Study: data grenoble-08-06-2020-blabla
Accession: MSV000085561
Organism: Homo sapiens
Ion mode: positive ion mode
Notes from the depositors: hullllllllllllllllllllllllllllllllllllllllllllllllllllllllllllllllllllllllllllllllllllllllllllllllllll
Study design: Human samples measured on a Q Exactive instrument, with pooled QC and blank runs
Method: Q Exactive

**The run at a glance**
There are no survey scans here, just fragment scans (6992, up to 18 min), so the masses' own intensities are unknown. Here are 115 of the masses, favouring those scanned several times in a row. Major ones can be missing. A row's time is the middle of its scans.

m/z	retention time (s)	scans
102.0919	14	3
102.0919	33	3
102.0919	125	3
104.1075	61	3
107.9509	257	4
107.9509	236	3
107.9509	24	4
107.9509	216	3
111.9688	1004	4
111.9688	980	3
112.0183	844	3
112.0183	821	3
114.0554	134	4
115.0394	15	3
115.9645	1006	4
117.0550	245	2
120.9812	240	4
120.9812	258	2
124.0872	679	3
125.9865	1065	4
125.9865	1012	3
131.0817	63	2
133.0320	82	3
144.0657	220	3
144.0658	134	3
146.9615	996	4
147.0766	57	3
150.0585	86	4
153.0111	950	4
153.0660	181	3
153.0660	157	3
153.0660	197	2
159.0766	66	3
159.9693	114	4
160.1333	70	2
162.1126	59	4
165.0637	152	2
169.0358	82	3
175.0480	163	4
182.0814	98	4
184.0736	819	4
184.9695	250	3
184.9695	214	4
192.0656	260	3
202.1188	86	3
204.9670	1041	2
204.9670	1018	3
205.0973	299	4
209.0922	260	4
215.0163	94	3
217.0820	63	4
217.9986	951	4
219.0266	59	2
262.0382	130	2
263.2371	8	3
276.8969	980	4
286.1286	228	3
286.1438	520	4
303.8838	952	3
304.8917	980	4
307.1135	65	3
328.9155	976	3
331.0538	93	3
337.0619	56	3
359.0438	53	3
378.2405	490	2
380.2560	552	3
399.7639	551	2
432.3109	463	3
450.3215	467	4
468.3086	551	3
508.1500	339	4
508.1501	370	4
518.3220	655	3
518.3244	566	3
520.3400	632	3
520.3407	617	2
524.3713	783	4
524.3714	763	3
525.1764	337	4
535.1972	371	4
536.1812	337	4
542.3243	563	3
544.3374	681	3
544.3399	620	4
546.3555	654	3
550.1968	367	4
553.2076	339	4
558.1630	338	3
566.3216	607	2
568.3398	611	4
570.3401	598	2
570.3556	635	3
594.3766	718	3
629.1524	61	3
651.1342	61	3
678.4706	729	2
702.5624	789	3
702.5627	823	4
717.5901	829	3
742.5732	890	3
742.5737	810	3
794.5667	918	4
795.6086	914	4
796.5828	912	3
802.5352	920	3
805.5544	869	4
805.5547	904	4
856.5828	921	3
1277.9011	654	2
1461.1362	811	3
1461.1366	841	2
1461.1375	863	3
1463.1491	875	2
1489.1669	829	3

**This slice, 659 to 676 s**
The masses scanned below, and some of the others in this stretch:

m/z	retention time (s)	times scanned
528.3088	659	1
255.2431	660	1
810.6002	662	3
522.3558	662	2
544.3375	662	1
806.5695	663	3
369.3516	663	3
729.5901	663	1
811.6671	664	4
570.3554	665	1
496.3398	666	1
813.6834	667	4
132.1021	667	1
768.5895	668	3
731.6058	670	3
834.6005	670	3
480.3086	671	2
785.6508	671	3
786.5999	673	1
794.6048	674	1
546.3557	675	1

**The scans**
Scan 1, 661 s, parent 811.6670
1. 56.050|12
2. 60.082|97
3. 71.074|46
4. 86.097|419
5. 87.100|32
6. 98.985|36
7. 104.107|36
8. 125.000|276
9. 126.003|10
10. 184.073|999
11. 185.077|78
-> SM 42:3;O2, C47H91N2O6P, [M+H]+; sphingomyelin by its class-specific fragments.
Assigned peaks:
  184.073 C5H15NO4P+
  125.000 C2H6O4P+
  86.097 C5H12N+
  60.082 C3H10N+

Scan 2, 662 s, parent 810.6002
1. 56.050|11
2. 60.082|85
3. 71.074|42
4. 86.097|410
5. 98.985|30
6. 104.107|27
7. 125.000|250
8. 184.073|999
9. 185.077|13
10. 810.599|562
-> phosphatidylcholine; PC 38:4; C46H84NO8P; [M+H]+.
Assigned peaks:
  810.599 C46H85NO8P+ precursor
  184.073 C5H15NO4P+
  125.000 C2H6O4P+
  86.097 C5H12N+
  60.082 C3H10N+

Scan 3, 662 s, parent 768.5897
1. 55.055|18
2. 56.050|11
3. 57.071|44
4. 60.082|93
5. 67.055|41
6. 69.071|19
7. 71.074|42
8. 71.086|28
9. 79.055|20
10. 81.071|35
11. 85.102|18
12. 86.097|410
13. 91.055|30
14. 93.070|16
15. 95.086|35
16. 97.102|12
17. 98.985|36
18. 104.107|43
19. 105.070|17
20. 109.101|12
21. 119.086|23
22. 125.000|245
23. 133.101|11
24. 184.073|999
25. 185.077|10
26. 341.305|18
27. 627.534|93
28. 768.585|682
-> Level 3: PC O-36:4 | C44H82NO7P | [M+H]+.
Assigned peaks:
  768.585 C44H83NO7P+ precursor
  184.073 C5H15NO4P+
  125.000 C2H6O4P+
  104.107 C5H14NO+
  86.097 C5H12N+
  67.055 C5H7+
  60.082 C3H10N+
  57.071 C4H9+

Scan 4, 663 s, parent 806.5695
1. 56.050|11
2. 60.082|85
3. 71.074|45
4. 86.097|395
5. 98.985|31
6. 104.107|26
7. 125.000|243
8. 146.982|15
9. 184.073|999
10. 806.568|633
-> Lipid: PC 38:6 (C46H80NO8P, [M+H]+).
Assigned peaks:
  806.568 C46H81NO8P+ precursor
  184.073 C5H15NO4P+
  125.000 C2H6O4P+
  86.097 C5H12N+
  60.082 C3H10N+

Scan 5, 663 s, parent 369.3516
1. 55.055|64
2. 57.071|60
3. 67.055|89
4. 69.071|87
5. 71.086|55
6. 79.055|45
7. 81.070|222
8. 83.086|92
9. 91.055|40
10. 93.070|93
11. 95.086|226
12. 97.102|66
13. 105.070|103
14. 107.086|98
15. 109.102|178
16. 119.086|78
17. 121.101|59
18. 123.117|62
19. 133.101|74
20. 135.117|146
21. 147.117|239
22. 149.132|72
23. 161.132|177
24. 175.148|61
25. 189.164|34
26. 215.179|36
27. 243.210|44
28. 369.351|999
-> The ion is C27H45+. Estimated probability 1.00.
Assigned peaks:
  369.351 C27H45+ precursor
  215.179 C16H23+
  189.164 C14H21+
  175.148 C13H19+
  161.132 C12H17+
  149.132 C11H17+
  147.117 C11H15+
  135.117 C10H15+
  133.101 C10H13+
  123.117 C9H15+
  121.101 C9H13+
  119.086 C9H11+
  109.102 C8H13+
  107.086 C8H11+
  105.070 C8H9+
  97.102 C7H13+
  95.086 C7H11+
  93.070 C7H9+
  91.055 C7H7+
  83.086 C6H11+
  81.070 C6H9+
  79.055 C6H7+
  71.086 C5H11+
  69.071 C5H9+
  67.055 C5H7+
  57.071 C4H9+
  55.055 C4H7+
Ranked candidates:
  18% Cholestan-3-One, CC(C)CCCC(C)C1CCC2C3CCC4CC(=O)CCC4(C)C3CCC12C as [M+H-H2O]+
  7% 5-beta-cholestan-3-beta,6-beta-diol, CC(C)CCCC(C)C1CCC2C3CC(O)C4CC(O)CCC4(C)C3CCC12C as [M+H-2H2O]+
  6% 5beta-cholestane-3alpha,7alpha-diol, CC(C)CCCC(C)C1CCC2C3C(O)CC4CC(O)CCC4(C)C3CCC12C as [M+H-2H2O]+
  6% 5alpha-Hydroxycholesterol, CC(C)CCCC(C)C1CCC2C3CCC4(O)CC(O)CCC4(C)C3CCC12C as [M+H-2H2O]+
  5% CC(C)CCCC(C)C1CCC2C3CCC4CC(O)CC(O)C4(C)C3CCC12C as [M+H-2H2O]+
  58% something else

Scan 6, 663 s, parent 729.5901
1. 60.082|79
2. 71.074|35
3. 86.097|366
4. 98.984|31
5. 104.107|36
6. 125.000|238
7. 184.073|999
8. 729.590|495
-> sphingomyelin; SM 36:2;O2; C41H81N2O6P; [M+H]+.
Assigned peaks:
  729.590 C41H82N2O6P+ precursor
  184.073 C5H15NO4P+
  125.000 C2H6O4P+
  86.097 C5H12N+
  60.082 C3H10N+

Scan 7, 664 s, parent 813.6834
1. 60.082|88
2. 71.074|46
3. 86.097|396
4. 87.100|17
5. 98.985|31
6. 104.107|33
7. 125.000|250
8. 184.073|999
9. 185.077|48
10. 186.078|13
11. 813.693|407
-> Fragments are those of a sphingomyelin. Mass fits SM 42:2;O2, C47H93N2O6P, as [M+H]+. Only the total of carbons and double bonds is known.
Assigned peaks:
  813.693 C47H94N2O6P+ precursor
  184.073 C5H15NO4P+
  125.000 C2H6O4P+
  86.097 C5H12N+
  60.082 C3H10N+

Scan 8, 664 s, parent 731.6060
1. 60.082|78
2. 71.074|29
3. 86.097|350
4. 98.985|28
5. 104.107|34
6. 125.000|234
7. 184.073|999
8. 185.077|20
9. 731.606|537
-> sphingomyelin; SM 36:1;O2; C41H83N2O6P; [M+H]+. Only the total of carbons and double bonds is known.
Assigned peaks:
  731.606 C41H84N2O6P+ precursor
  184.073 C5H15NO4P+
  125.000 C2H6O4P+
  86.097 C5H12N+
  60.082 C3H10N+

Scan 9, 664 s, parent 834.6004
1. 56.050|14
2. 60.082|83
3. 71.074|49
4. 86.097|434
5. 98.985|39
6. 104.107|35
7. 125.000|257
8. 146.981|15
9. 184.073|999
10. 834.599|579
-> PC 40:6, C48H84NO8P, [M+H]+; phosphatidylcholine by its class-specific fragments.
Assigned peaks:
  834.599 C48H85NO8P+ precursor
  184.073 C5H15NO4P+
  125.000 C2H6O4P+
  86.097 C5H12N+
  60.082 C3H10N+

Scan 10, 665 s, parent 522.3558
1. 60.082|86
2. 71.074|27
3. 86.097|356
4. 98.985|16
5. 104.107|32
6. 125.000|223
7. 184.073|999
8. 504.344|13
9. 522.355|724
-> LPC 18:1, C26H52NO7P, [M+H]+; lysophosphatidylcholine by its class-specific fragments.
Assigned peaks:
  522.355 C26H53NO7P+ precursor
  184.073 C5H15NO4P+
  125.000 C2H6O4P+
  86.097 C5H12N+
  60.082 C3H10N+

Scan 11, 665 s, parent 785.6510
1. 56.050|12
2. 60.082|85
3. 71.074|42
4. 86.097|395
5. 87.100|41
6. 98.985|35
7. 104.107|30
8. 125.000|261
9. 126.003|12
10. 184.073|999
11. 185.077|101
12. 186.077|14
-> Lipid: SM 40:2;O2 (C45H89N2O6P, [M+H]+).
Assigned peaks:
  184.073 C5H15NO4P+
  125.000 C2H6O4P+
  86.097 C5H12N+
  60.082 C3H10N+

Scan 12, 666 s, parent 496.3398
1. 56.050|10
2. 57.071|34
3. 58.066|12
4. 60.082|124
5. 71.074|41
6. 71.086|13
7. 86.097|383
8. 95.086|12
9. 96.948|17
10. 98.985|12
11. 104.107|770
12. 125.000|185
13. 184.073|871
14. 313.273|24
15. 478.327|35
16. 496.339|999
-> Fragments are those of a lysophosphatidylcholine. Mass fits LPC 16:0, C24H50NO7P, as [M+H]+.
Assigned peaks:
  496.339 C24H51NO7P+ precursor
  184.073 C5H15NO4P+
  125.000 C2H6O4P+
  104.107 C5H14NO+
  86.097 C5H12N+
  60.082 C3H10N+

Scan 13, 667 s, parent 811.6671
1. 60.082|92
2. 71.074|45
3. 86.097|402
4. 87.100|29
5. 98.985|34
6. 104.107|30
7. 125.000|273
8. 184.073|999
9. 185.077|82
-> Level 3: SM 42:3;O2 | C47H91N2O6P | [M+H]+.
Assigned peaks:
  184.073 C5H15NO4P+
  125.000 C2H6O4P+
  86.097 C5H12N+
  60.082 C3H10N+

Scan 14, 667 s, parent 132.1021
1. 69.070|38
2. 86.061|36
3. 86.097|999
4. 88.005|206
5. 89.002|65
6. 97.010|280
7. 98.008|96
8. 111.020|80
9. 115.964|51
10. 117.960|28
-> C6H14NO2+; most likely C6H13NO2 as [M+H]+. No structure assigned. Estimated probability 1.00.
Assigned peaks:
  86.097 C5H12N+ (loss of CH2O2)
Ranked candidates for C6H13NO2 [M+H]+:
  13% Leucine, CC(C)CC(N)C(=O)O
  6% Isoleucine, CCC(C)C(N)C(=O)O
  4% Norleucine, CCCCC(N)C(=O)O
  77% something else

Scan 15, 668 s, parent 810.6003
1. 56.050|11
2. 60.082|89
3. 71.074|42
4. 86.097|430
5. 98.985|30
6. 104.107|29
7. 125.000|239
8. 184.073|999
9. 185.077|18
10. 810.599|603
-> Lipid: PC 38:4 (C46H84NO8P, [M+H]+).
Assigned peaks:
  810.599 C46H85NO8P+ precursor
  184.073 C5H15NO4P+
  125.000 C2H6O4P+
  86.097 C5H12N+
  60.082 C3H10N+

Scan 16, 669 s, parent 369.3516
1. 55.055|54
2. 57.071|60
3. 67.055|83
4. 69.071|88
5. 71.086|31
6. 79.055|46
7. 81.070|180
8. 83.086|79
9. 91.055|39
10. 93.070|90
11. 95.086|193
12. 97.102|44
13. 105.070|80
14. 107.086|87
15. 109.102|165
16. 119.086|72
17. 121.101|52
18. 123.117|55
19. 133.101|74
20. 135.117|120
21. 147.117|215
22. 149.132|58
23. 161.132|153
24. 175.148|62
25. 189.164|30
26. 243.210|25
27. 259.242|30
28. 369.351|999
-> The ion is C27H45+. Estimated probability 1.00.
Assigned peaks:
  369.351 C27H45+ precursor
  189.164 C14H21+
  175.148 C13H19+
  161.132 C12H17+
  149.132 C11H17+
  147.117 C11H15+
  135.117 C10H15+
  133.101 C10H13+
  123.117 C9H15+
  121.101 C9H13+
  119.086 C9H11+
  109.102 C8H13+
  107.086 C8H11+
  105.070 C8H9+
  97.102 C7H13+
  95.086 C7H11+
  93.070 C7H9+
  91.055 C7H7+
  83.086 C6H11+
  81.070 C6H9+
  79.055 C6H7+
  71.086 C5H11+
  69.071 C5H9+
  67.055 C5H7+
  57.071 C4H9+
  55.055 C4H7+
Ranked candidates:
  18% Cholestan-3-One, CC(C)CCCC(C)C1CCC2C3CCC4CC(=O)CCC4(C)C3CCC12C as [M+H-H2O]+
  7% 5-beta-cholestan-3-beta,6-beta-diol, CC(C)CCCC(C)C1CCC2C3CC(O)C4CC(O)CCC4(C)C3CCC12C as [M+H-2H2O]+
  6% 5beta-cholestane-3alpha,7alpha-diol, CC(C)CCCC(C)C1CCC2C3C(O)CC4CC(O)CCC4(C)C3CCC12C as [M+H-2H2O]+
  6% 5alpha-Hydroxycholesterol, CC(C)CCCC(C)C1CCC2C3CCC4(O)CC(O)CCC4(C)C3CCC12C as [M+H-2H2O]+
  5% CC(C)CCCC(C)C1CCC2C3CCC4CC(O)CC(O)C4(C)C3CCC12C as [M+H-2H2O]+
  58% something else

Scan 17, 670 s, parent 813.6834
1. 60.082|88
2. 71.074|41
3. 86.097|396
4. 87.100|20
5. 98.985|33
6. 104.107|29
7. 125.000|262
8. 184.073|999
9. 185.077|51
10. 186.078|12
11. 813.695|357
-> [M+H]+ of SM 42:2;O2, C47H93N2O6P (rule-based lipid annotation). Only the total of carbons and double bonds is known.
Assigned peaks:
  813.695 C47H94N2O6P+ precursor
  184.073 C5H15NO4P+
  125.000 C2H6O4P+
  86.097 C5H12N+
  60.082 C3H10N+

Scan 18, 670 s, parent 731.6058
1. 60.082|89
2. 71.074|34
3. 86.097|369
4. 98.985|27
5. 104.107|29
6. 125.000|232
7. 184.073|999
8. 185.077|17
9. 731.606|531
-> Level 3: SM 36:1;O2 | C41H83N2O6P | [M+H]+.
Assigned peaks:
  731.606 C41H84N2O6P+ precursor
  184.073 C5H15NO4P+
  125.000 C2H6O4P+
  86.097 C5H12N+
  60.082 C3H10N+

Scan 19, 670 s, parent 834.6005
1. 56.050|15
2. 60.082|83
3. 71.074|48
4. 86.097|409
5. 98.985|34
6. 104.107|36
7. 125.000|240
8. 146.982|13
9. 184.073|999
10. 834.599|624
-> [M+H]+ of PC 40:6, C48H84NO8P (rule-based lipid annotation).
Assigned peaks:
  834.599 C48H85NO8P+ precursor
  184.073 C5H15NO4P+
  125.000 C2H6O4P+
  86.097 C5H12N+
  60.082 C3H10N+

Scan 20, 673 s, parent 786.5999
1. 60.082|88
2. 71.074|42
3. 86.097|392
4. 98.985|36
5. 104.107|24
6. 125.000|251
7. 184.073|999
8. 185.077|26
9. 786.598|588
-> PC 36:2, C44H84NO8P, [M+H]+; phosphatidylcholine by its class-specific fragments.
Assigned peaks:
  786.598 C44H85NO8P+ precursor
  184.073 C5H15NO4P+
  125.000 C2H6O4P+
  86.097 C5H12N+
  60.082 C3H10N+

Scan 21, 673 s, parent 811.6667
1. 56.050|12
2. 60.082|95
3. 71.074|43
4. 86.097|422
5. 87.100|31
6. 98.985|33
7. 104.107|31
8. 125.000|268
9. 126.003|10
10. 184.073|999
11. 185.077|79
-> SM 42:3;O2, C47H91N2O6P, [M+H]+; sphingomyelin by its class-specific fragments.
Assigned peaks:
  184.073 C5H15NO4P+
  125.000 C2H6O4P+
  86.097 C5H12N+
  60.082 C3H10N+

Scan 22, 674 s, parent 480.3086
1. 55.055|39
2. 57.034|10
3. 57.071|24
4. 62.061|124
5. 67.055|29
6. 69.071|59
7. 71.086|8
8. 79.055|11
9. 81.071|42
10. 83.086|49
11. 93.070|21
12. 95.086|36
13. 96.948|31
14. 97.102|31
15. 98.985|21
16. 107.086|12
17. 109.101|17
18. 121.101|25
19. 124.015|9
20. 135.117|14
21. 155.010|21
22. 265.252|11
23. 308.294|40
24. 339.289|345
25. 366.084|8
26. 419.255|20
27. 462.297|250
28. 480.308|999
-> lysophosphatidylethanolamine; LPE 18:1; C23H46NO7P; [M+H]+.
Assigned peaks:
  480.308 C23H47NO7P+ precursor
  155.010 C3H8O5P+
  135.117 C10H15+
  121.101 C9H13+
  109.101 C8H13+
  98.985 H4O4P+
  97.102 C7H13+
  95.086 C7H11+
  93.070 C7H9+
  83.086 C6H11+
  81.071 C6H9+
  69.071 C5H9+
  67.055 C5H7+
  62.061 C2H8NO+
  57.071 C4H9+
  55.055 C4H7+

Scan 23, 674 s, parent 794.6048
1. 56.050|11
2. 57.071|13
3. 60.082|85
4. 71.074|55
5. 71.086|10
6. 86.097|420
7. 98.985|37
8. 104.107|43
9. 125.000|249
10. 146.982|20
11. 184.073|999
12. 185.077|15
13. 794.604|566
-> Level 3: PC O-38:5 | C46H84NO7P | [M+H]+.
Assigned peaks:
  794.604 C46H85NO7P+ precursor
  184.073 C5H15NO4P+
  125.000 C2H6O4P+
  104.107 C5H14NO+
  86.097 C5H12N+
  60.082 C3H10N+

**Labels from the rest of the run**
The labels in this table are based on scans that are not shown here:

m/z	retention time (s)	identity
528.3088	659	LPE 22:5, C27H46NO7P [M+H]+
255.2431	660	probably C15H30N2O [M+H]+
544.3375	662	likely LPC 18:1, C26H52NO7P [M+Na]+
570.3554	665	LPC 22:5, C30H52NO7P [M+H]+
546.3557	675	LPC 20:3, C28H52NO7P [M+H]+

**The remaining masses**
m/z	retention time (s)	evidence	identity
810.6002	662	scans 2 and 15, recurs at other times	PC 38:4, C46H84NO8P [M+H]+ (perhaps background, or a peak's tail)
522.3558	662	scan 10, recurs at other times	LPC 18:1, C26H52NO7P [M+H]+ (perhaps background, or a peak's tail)
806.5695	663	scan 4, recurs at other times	PC 38:6, C46H80NO8P [M+H]+ (perhaps background, or a peak's tail)
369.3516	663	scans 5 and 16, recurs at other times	C27H45+ (perhaps background, or a peak's tail)
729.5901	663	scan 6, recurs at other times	SM 36:2;O2, C41H81N2O6P [M+H]+ (perhaps background, or a peak's tail)
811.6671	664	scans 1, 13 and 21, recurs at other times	SM 42:3;O2, C47H91N2O6P [M+H]+ (perhaps background, or a peak's tail)
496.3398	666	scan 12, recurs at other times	LPC 16:0, C24H50NO7P [M+H]+ (perhaps background, or a peak's tail)
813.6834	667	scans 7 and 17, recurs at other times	SM 42:2;O2, C47H93N2O6P [M+H]+ (perhaps background, or a peak's tail)
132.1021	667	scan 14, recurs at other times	probably C6H13NO2 [M+H]+ (perhaps background, or a peak's tail)
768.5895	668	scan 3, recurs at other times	PC O-36:4, C44H82NO7P [M+H]+ (perhaps background, or a peak's tail)
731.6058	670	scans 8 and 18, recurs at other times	SM 36:1;O2, C41H83N2O6P [M+H]+ (perhaps background, or a peak's tail)
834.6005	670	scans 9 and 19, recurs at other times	PC 40:6, C48H84NO8P [M+H]+ (perhaps background, or a peak's tail)
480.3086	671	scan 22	LPE 18:1, C23H46NO7P [M+H]+
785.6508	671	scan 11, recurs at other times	SM 40:2;O2, C45H89N2O6P [M+H]+ (perhaps background, or a peak's tail)
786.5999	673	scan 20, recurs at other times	PC 36:2, C44H84NO8P [M+H]+ (perhaps background, or a peak's tail)
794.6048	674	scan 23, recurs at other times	PC O-38:5, C46H84NO7P [M+H]+ (perhaps background, or a peak's tail)